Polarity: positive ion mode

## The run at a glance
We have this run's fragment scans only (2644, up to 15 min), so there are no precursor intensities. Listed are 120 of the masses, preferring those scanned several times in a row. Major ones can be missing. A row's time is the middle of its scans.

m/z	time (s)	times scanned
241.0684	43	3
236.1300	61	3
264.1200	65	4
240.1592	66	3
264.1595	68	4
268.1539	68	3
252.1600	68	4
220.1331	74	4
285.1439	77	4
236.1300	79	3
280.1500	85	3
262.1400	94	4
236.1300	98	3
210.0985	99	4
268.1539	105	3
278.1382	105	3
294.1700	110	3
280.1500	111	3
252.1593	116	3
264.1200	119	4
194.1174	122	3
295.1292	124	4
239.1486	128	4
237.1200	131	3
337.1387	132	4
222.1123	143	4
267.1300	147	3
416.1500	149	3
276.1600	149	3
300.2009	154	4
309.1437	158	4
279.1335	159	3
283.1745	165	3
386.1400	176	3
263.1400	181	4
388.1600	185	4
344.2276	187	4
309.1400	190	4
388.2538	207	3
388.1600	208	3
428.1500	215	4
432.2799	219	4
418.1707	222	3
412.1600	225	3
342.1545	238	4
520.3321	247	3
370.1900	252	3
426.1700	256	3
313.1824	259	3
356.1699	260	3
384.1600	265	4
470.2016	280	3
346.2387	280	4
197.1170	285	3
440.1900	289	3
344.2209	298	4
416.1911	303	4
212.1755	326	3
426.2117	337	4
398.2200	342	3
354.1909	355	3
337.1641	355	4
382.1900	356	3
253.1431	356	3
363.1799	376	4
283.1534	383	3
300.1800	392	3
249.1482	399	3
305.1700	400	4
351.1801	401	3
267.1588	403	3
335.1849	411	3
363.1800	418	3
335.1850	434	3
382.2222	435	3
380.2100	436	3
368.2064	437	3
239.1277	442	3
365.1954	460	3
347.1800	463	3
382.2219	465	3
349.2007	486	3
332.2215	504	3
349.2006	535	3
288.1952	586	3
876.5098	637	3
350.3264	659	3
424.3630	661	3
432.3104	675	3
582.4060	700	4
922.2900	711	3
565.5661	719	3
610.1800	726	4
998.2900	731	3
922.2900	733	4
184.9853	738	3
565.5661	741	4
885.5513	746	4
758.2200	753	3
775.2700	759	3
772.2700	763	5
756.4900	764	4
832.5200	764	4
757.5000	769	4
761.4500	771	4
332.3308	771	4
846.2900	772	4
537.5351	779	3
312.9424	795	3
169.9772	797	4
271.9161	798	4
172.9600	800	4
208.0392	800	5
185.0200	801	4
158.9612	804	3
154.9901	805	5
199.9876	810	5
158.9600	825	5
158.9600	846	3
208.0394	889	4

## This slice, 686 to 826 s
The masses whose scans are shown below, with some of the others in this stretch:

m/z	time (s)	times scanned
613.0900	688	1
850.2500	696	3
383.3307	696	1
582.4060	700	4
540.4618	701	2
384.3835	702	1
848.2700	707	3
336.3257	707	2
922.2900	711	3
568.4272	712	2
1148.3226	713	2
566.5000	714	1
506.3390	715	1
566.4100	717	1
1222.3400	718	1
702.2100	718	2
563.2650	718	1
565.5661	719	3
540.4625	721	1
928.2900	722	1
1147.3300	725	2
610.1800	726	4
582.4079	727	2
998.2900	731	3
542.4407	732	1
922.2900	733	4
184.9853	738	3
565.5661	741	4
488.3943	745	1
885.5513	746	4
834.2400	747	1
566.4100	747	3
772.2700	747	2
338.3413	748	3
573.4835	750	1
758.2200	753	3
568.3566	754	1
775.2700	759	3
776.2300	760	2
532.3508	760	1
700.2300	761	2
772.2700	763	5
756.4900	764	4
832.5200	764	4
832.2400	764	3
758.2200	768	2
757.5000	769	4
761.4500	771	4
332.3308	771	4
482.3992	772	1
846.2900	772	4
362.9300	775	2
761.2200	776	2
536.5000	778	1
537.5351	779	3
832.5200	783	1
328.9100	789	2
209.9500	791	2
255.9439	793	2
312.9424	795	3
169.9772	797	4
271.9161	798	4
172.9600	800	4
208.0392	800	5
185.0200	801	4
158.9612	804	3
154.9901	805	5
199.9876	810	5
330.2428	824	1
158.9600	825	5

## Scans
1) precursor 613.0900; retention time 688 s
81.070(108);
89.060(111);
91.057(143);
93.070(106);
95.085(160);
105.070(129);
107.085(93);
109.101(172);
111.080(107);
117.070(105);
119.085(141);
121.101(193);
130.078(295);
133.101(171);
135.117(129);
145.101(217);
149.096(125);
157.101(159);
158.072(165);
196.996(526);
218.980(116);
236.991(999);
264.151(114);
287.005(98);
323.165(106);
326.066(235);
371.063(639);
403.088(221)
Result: By mass alone: 157.101 C12H13+, 149.096 C10H13O+, 135.117 C10H15+, 119.085 C9H11+, 117.070 C9H9+, 111.080 C7H11O+, 109.101 C8H13+, 107.085 C8H11+, 105.070 C8H9+, 95.085 C7H11+, 93.070 C7H9+, 89.060 C4H9O2+, 81.070 C6H9+.

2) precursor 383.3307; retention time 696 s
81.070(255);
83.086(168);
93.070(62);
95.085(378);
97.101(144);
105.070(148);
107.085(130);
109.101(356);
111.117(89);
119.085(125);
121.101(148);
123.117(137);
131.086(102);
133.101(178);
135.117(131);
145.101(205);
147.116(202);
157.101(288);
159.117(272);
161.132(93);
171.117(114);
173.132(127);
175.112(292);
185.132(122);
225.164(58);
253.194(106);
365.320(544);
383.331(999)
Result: The ion is C27H43O+. Confidence 1.00. Likely class: Steroids and steroid derivatives.
Assigned peaks:
- 81.070 C6H9+
- 83.086 C6H11+
- 93.070 C7H9+
- 95.085 C7H11+
- 97.101 C7H13+
- 105.070 C8H9+
- 107.085 C8H11+
- 109.101 C8H13+
- 111.117 C8H15+
- 119.085 C9H11+
- 123.117 C9H15+
- 131.086 C10H11+
- 135.117 C10H15+
- 147.116 C11H15+
- 157.101 C12H13+
- 159.117 C12H15+
- 161.132 C12H17+
- 171.117 C13H15+
- 173.132 C13H17+
- 175.112 C12H15O+
- 185.132 C14H17+
- 225.164 C17H21+
- 253.194 C19H25+
- 365.320 C27H41+ loss of H2O
- 383.331 C27H43O+ (precursor)

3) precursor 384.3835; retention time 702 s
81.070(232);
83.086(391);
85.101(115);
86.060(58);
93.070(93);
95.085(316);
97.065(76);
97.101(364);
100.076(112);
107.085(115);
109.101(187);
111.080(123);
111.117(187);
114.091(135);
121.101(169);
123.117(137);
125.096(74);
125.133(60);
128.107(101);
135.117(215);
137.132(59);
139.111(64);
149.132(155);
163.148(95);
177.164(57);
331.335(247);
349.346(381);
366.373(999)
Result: The ion is C24H50NO2+. Confidence 1.00. Likely class: Fatty Acyls.
Assigned peaks:
- 81.070 C6H9+
- 83.086 C6H11+
- 85.101 C6H13+
- 86.060 C4H8NO+
- 93.070 C7H9+
- 95.085 C7H11+
- 97.065 C6H9O+
- 97.101 C7H13+
- 100.076 C5H10NO+
- 107.085 C8H11+
- 109.101 C8H13+
- 111.080 C7H11O+
- 111.117 C8H15+
- 114.091 C6H12NO+
- 123.117 C9H15+
- 125.096 C8H13O+
- 125.133 C9H17+
- 128.107 C7H14NO+
- 135.117 C10H15+
- 137.132 C10H17+
- 139.111 C9H15O+
- 149.132 C11H17+
- 163.148 C12H19+
- 177.164 C13H21+
- 331.335 C24H43+ loss of 2 H2O + NH3
- 349.346 C24H45O+ loss of H2O + NH3
- 366.373 C24H48NO+ loss of H2O

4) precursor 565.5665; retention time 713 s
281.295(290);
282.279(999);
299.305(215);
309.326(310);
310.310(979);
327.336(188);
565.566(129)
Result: The ion is C36H73N2O2+. Confidence 1.00. Likely class: Fatty Acyls.
Assigned peaks:
- 281.295 C18H37N2+
- 282.279 C18H36NO+
- 299.305 C18H39N2O+
- 309.326 C20H41N2+
- 310.310 C20H40NO+
- 327.336 C20H43N2O+
- 565.566 C36H73N2O2+ (precursor)

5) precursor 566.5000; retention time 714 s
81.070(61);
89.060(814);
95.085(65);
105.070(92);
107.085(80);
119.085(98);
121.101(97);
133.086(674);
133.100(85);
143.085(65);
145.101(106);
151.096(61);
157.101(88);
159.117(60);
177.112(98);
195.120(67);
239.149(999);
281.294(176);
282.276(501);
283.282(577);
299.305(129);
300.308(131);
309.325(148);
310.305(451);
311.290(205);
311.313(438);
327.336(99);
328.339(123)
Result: By mass alone: 159.117 C12H15+, 157.101 C12H13+, 151.096 C6H15O4+, 143.085 C11H11+, 119.085 C9H11+, 107.085 C8H11+, 105.070 C8H9+, 95.085 C7H11+, 89.060 C4H9O2+, 81.070 C6H9+.

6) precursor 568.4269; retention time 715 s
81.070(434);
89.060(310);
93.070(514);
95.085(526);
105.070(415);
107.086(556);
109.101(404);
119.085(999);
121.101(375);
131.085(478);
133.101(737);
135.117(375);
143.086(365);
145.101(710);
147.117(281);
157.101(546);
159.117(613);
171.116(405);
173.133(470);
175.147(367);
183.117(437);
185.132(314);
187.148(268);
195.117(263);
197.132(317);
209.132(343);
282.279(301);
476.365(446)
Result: By mass alone: 173.133 C13H17+, 171.116 C13H15+, 159.117 C12H15+, 157.101 C12H13+, 147.117 C11H15+, 143.086 C11H11+, 135.117 C10H15+, 131.085 C10H11+, 119.085 C9H11+, 109.101 C8H13+, 107.086 C8H11+, 105.070 C8H9+, 95.085 C7H11+, 93.070 C7H9+, 89.060 C4H9O2+, 81.070 C6H9+.

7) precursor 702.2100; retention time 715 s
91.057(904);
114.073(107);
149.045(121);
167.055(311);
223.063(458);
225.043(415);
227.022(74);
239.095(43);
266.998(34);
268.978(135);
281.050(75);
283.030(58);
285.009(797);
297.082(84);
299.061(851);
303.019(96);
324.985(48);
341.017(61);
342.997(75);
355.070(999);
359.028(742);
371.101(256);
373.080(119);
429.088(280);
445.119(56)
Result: Likely siloxane background ion. Confidence 0.95.

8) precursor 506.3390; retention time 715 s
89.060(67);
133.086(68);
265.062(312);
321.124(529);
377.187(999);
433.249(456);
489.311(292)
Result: Tentatively bis(2,4-ditert-butylphenyl) methyl phosphate, COP(=O)(Oc1ccc(C(C)(C)C)cc1C(C)(C)C)Oc1ccc(C(C)(C)C)cc1C(C)(C)C (C29H45O4P, [M+NH4]+). Confidence 0.64.
Assigned peaks:
- 265.062 C13H14O4P+
- 321.124 C17H22O4P+
- 377.187 C21H30O4P+
- 433.249 C25H38O4P+ loss of C4H11N
- 489.311 C29H46O4P+ loss of NH3
Ranked candidates for C29H45O4P [M+NH4]+:
- bis(2,4-ditert-butylphenyl) methyl phosphate, COP(=O)(Oc1ccc(C(C)(C)C)cc1C(C)(C)C)Oc1ccc(C(C)(C)C)cc1C(C)(C)C 0.64
- not listed 0.36

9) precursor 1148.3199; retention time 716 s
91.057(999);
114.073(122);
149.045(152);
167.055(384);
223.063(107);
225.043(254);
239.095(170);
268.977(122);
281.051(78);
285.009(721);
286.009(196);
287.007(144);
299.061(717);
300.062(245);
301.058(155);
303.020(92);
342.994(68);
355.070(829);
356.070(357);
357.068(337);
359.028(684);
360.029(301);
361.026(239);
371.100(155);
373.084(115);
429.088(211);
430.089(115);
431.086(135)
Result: Likely siloxane background ion. Confidence 0.95.

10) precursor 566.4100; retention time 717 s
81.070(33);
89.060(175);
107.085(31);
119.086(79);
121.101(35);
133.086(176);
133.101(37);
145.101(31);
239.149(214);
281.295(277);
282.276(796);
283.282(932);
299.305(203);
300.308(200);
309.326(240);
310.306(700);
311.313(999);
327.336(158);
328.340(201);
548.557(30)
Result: By mass alone: 119.086 C9H11+, 89.060 C4H9O2+.

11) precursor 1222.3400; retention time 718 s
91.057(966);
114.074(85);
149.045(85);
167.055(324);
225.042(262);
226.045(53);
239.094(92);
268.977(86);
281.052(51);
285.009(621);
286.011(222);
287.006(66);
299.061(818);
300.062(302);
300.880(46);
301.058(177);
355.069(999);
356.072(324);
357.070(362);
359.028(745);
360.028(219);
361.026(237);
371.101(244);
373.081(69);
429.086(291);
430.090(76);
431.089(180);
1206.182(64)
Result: Likely siloxane background ion. Confidence 0.95.

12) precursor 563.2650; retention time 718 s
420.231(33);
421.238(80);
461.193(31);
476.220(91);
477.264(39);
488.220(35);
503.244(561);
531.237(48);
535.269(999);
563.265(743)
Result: Tentative composition C34H35N4O4+. Confidence 0.82. Likely class: Tetrapyrroles and derivatives.
Assigned peaks:
- 503.244 C32H31N4O2+ loss of C2H4O2
- 531.237 C33H31N4O3+ loss of CH4O
- 535.269 C33H35N4O3+ loss of CO
- 563.265 C34H35N4O4+ (precursor)
Ranked candidates for C34H34N4O4 [M+H]+:
- C=CC1=C(C)c2cc3[nH]c(cc4nc(cc5[nH]c(cc1n2)c(C)c5CCC(=O)O)C(CCOC=O)=C4C)c(C)c3C=C 0.20
- not listed 0.80

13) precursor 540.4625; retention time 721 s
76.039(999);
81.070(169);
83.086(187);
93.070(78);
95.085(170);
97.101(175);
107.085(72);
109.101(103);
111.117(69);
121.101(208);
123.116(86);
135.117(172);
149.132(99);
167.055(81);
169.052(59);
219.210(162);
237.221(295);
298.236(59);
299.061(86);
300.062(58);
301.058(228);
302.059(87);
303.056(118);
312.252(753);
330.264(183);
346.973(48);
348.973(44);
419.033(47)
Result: C32H62NO5+; most likely C32H61NO5 as [M+H]+. No structure assigned. Confidence 0.98. Likely class: Carboxylic acids and derivatives.
Assigned peaks:
- 76.039 C2H6NO2+
- 81.070 C6H9+
- 83.086 C6H11+
- 93.070 C7H9+
- 95.085 C7H11+
- 97.101 C7H13+
- 107.085 C8H11+
- 109.101 C8H13+
- 111.117 C8H15+
- 123.116 C9H15+
- 135.117 C10H15+
- 149.132 C11H17+
- 219.210 C16H27+
- 237.221 C16H29O+
- 298.236 C17H32NO3+
- 312.252 C18H34NO3+
- 330.264 C18H36NO4+
Ranked candidates for C32H61NO5 [M+H]+:
- CC(C)CCCCCCCCCCC(=O)OC(CCCCCCCCCCC(C)C)CC(=O)NCC(=O)O 0.09
- CCCCCCCCCCCCCC(=O)OC(CCCCCCCCCCCCC)CC(=O)NCC(=O)O (in silico) 0.07
- not listed 0.84

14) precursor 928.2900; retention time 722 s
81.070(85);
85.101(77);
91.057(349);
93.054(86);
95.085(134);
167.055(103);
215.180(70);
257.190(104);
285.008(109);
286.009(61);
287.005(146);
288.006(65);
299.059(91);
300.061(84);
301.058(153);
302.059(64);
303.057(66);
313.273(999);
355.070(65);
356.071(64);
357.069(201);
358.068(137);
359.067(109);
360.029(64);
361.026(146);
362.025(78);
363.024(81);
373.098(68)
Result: By mass alone: 95.085 C7H11+, 93.054 C3H9O3+, 85.101 C6H13+, 81.070 C6H9+.

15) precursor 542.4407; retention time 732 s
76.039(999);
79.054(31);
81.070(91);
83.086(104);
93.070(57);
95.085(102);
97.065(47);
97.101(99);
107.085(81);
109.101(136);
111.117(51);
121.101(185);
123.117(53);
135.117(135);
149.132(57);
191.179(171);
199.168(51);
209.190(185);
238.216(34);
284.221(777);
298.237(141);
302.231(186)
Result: The ion is C31H60NO6+. Confidence 0.98. Likely class: Carboxylic acids and derivatives.
Assigned peaks:
- 76.039 C2H6NO2+
- 81.070 C6H9+
- 83.086 C6H11+
- 93.070 C7H9+
- 95.085 C7H11+
- 97.065 C6H9O+
- 97.101 C7H13+
- 107.085 C8H11+
- 109.101 C8H13+
- 111.117 C8H15+
- 123.117 C9H15+
- 135.117 C10H15+
- 149.132 C11H17+
- 191.179 C14H23+
- 199.168 C12H23O2+
- 209.190 C14H25O+
- 284.221 C16H30NO3+
- 298.237 C17H32NO3+
- 302.231 C16H32NO4+

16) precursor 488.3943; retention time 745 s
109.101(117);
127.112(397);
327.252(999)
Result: The ion is C27H54NO6+. Confidence 1.00. Likely class: Glycerolipids.
Assigned peaks:
- 109.101 C8H13+
- 127.112 C8H15O+
- 327.252 C19H35O4+

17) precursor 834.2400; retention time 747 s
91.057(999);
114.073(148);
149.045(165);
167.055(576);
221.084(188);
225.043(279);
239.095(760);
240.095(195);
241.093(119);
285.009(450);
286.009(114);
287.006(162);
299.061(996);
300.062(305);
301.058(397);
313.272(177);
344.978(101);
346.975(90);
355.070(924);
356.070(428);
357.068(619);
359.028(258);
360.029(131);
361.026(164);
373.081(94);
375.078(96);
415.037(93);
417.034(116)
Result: No annotation.

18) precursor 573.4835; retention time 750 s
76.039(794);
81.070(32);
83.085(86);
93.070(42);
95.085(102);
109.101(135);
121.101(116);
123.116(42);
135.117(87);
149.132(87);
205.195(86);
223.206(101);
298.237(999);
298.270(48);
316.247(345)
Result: The ion is C32H65N2O6+. Confidence 0.99. Likely class: Carboxylic acids and derivatives.
Assigned peaks:
- 76.039 C2H6NO2+
- 83.085 C6H11+
- 93.070 C7H9+
- 95.085 C7H11+
- 109.101 C8H13+
- 123.116 C9H15+
- 135.117 C10H15+
- 149.132 C11H17+
- 205.195 C15H25+
- 298.237 C17H32NO3+
- 316.247 C17H34NO4+

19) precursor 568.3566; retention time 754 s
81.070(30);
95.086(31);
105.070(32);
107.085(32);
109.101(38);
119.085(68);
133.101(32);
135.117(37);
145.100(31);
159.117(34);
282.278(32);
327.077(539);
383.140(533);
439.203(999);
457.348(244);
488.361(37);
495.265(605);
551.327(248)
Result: C34H51NO4P+; most likely C34H47O4P as [M+NH4]+. No structure assigned. Confidence 0.84.
Assigned peaks:
- 119.085 C9H11+
- 327.077 C18H16O4P+
- 383.140 C22H24O4P+
- 439.203 C26H32O4P+
- 495.265 C30H40O4P+ loss of C4H11N
- 551.327 C34H48O4P+ loss of NH3
Ranked candidates for C34H47O4P [M+NH4]+:
- bis(2,4-ditert-butylphenyl) phenyl phosphate, CC(C)(C)c1ccc(OP(=O)(Oc2ccccc2)Oc2ccc(C(C)(C)C)cc2C(C)(C)C)c(C(C)(C)C)c1 0.22
- CC(C)(C)c1ccc(OP(=O)(Oc2ccc(C(C)(C)C)cc2)Oc2ccc(C(C)(C)C)cc2C(C)(C)C)cc1 (in silico) 0.12
- not listed 0.66

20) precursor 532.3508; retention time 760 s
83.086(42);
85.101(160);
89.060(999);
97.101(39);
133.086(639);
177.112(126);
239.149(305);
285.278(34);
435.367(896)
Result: Tentatively CCCCCCCCCCCCCCOCCOCCOCCOCCOCCOS(=O)(=O)O or a related isomer (C24H50O9S, [M+NH4]+). Confidence 0.57. Likely class: Organic sulfuric acids and derivatives.
Assigned peaks:
- 83.086 C6H11+
- 85.101 C6H13+
- 89.060 C4H9O2+
- 177.112 C8H17O4+
- 239.149 C10H23O6+
- 435.367 C24H51O6+ loss of H3NO3S

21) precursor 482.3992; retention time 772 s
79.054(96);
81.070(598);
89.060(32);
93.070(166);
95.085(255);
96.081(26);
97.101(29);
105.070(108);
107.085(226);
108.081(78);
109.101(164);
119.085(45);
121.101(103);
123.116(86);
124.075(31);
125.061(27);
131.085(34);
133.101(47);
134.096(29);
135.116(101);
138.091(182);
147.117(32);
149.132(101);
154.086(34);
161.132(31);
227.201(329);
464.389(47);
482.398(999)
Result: The ion is C32H52NO2+. Confidence 0.95.
Assigned peaks:
- 79.054 C6H7+
- 81.070 C6H9+
- 93.070 C7H9+
- 95.085 C7H11+
- 96.081 C6H10N+
- 97.101 C7H13+
- 105.070 C8H9+
- 107.085 C8H11+
- 108.081 C7H10N+
- 109.101 C8H13+
- 119.085 C9H11+
- 123.116 C9H15+
- 124.075 C7H10NO+
- 131.085 C10H11+
- 134.096 C9H12N+
- 135.116 C10H15+
- 138.091 C8H12NO+
- 147.117 C11H15+
- 149.132 C11H17+
- 154.086 C8H12NO2+
- 161.132 C12H17+
- 227.201 C14H27O2+
- 464.389 C32H50NO+ loss of H2O
- 482.398 C32H52NO2+ (precursor)

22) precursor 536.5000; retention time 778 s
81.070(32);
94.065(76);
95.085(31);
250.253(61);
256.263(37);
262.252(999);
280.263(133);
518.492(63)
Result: C34H66NO3+; most likely C34H65NO3 as [M+H]+. No structure assigned. Confidence 0.98.
Assigned peaks:
- 94.065 C6H8N+
- 250.253 C17H32N+
- 262.252 C18H32N+
- 280.263 C18H34NO+
- 518.492 C34H64NO2+ loss of H2O

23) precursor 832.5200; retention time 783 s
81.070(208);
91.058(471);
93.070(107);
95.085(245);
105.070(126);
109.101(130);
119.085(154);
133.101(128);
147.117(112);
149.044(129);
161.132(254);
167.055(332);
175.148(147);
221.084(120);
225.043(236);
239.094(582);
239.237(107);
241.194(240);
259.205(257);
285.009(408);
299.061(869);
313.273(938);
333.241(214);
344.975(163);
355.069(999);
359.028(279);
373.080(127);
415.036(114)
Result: Likely siloxane background ion. Confidence 0.95.

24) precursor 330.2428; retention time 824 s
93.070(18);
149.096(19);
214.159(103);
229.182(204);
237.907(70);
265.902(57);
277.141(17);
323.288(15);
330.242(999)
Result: By mass alone: 149.096 C10H13O+, 93.070 C7H9+.

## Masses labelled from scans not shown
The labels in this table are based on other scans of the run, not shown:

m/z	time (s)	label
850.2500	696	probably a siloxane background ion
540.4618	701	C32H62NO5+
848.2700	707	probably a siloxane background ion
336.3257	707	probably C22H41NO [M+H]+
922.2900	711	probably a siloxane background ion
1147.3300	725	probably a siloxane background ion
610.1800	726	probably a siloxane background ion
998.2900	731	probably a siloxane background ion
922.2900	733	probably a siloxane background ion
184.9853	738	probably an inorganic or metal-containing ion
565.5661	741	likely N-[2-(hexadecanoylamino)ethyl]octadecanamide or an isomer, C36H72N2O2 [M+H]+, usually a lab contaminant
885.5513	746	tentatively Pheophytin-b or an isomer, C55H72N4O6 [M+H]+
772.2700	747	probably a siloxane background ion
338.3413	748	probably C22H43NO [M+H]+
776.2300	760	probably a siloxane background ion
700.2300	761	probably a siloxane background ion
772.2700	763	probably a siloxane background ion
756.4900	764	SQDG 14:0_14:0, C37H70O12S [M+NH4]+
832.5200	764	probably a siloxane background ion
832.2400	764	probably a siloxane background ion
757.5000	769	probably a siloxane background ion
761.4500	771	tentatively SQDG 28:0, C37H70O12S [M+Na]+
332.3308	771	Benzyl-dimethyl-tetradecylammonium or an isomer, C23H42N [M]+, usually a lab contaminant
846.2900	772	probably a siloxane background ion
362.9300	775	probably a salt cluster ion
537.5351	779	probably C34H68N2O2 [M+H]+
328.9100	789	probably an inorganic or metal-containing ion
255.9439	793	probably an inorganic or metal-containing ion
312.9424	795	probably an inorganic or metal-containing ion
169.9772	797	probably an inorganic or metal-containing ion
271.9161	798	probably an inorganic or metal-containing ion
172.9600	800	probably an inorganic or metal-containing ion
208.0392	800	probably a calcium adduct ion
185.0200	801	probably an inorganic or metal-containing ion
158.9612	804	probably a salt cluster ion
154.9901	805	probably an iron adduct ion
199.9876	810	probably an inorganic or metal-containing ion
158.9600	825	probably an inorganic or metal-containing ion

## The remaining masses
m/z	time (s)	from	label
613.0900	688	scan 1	not assigned
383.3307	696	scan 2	C27H43O+
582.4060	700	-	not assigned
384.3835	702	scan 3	C24H50NO2+
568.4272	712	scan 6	not assigned
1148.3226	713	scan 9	probably a siloxane background ion
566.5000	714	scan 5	not assigned
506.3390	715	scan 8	tentatively bis(2,4-ditert-butylphenyl) methyl phosphate, C29H45O4P [M+NH4]+, usually a lab contaminant
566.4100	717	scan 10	not assigned
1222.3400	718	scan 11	probably a siloxane background ion
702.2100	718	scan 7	probably a siloxane background ion
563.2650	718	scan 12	tentatively C34H35N4O4+
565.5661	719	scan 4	C36H73N2O2+
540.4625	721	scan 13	probably C32H61NO5 [M+H]+
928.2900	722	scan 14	not assigned
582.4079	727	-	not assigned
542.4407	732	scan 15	C31H60NO6+
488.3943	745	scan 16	C27H54NO6+
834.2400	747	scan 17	not assigned
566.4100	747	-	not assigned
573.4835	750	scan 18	C32H65N2O6+
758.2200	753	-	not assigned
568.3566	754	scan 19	probably C34H47O4P [M+NH4]+
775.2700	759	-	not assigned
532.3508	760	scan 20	tentatively CCCCCCCCCCCCCCOCCOCCOCCOCCOCCOS(=O)(=O)O or an isomer, C24H50O9S [M+NH4]+, usually a lab contaminant
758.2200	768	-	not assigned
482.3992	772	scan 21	C32H52NO2+
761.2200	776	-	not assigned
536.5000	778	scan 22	probably C34H65NO3 [M+H]+
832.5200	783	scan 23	probably a siloxane background ion
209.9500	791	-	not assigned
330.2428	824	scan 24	not assigned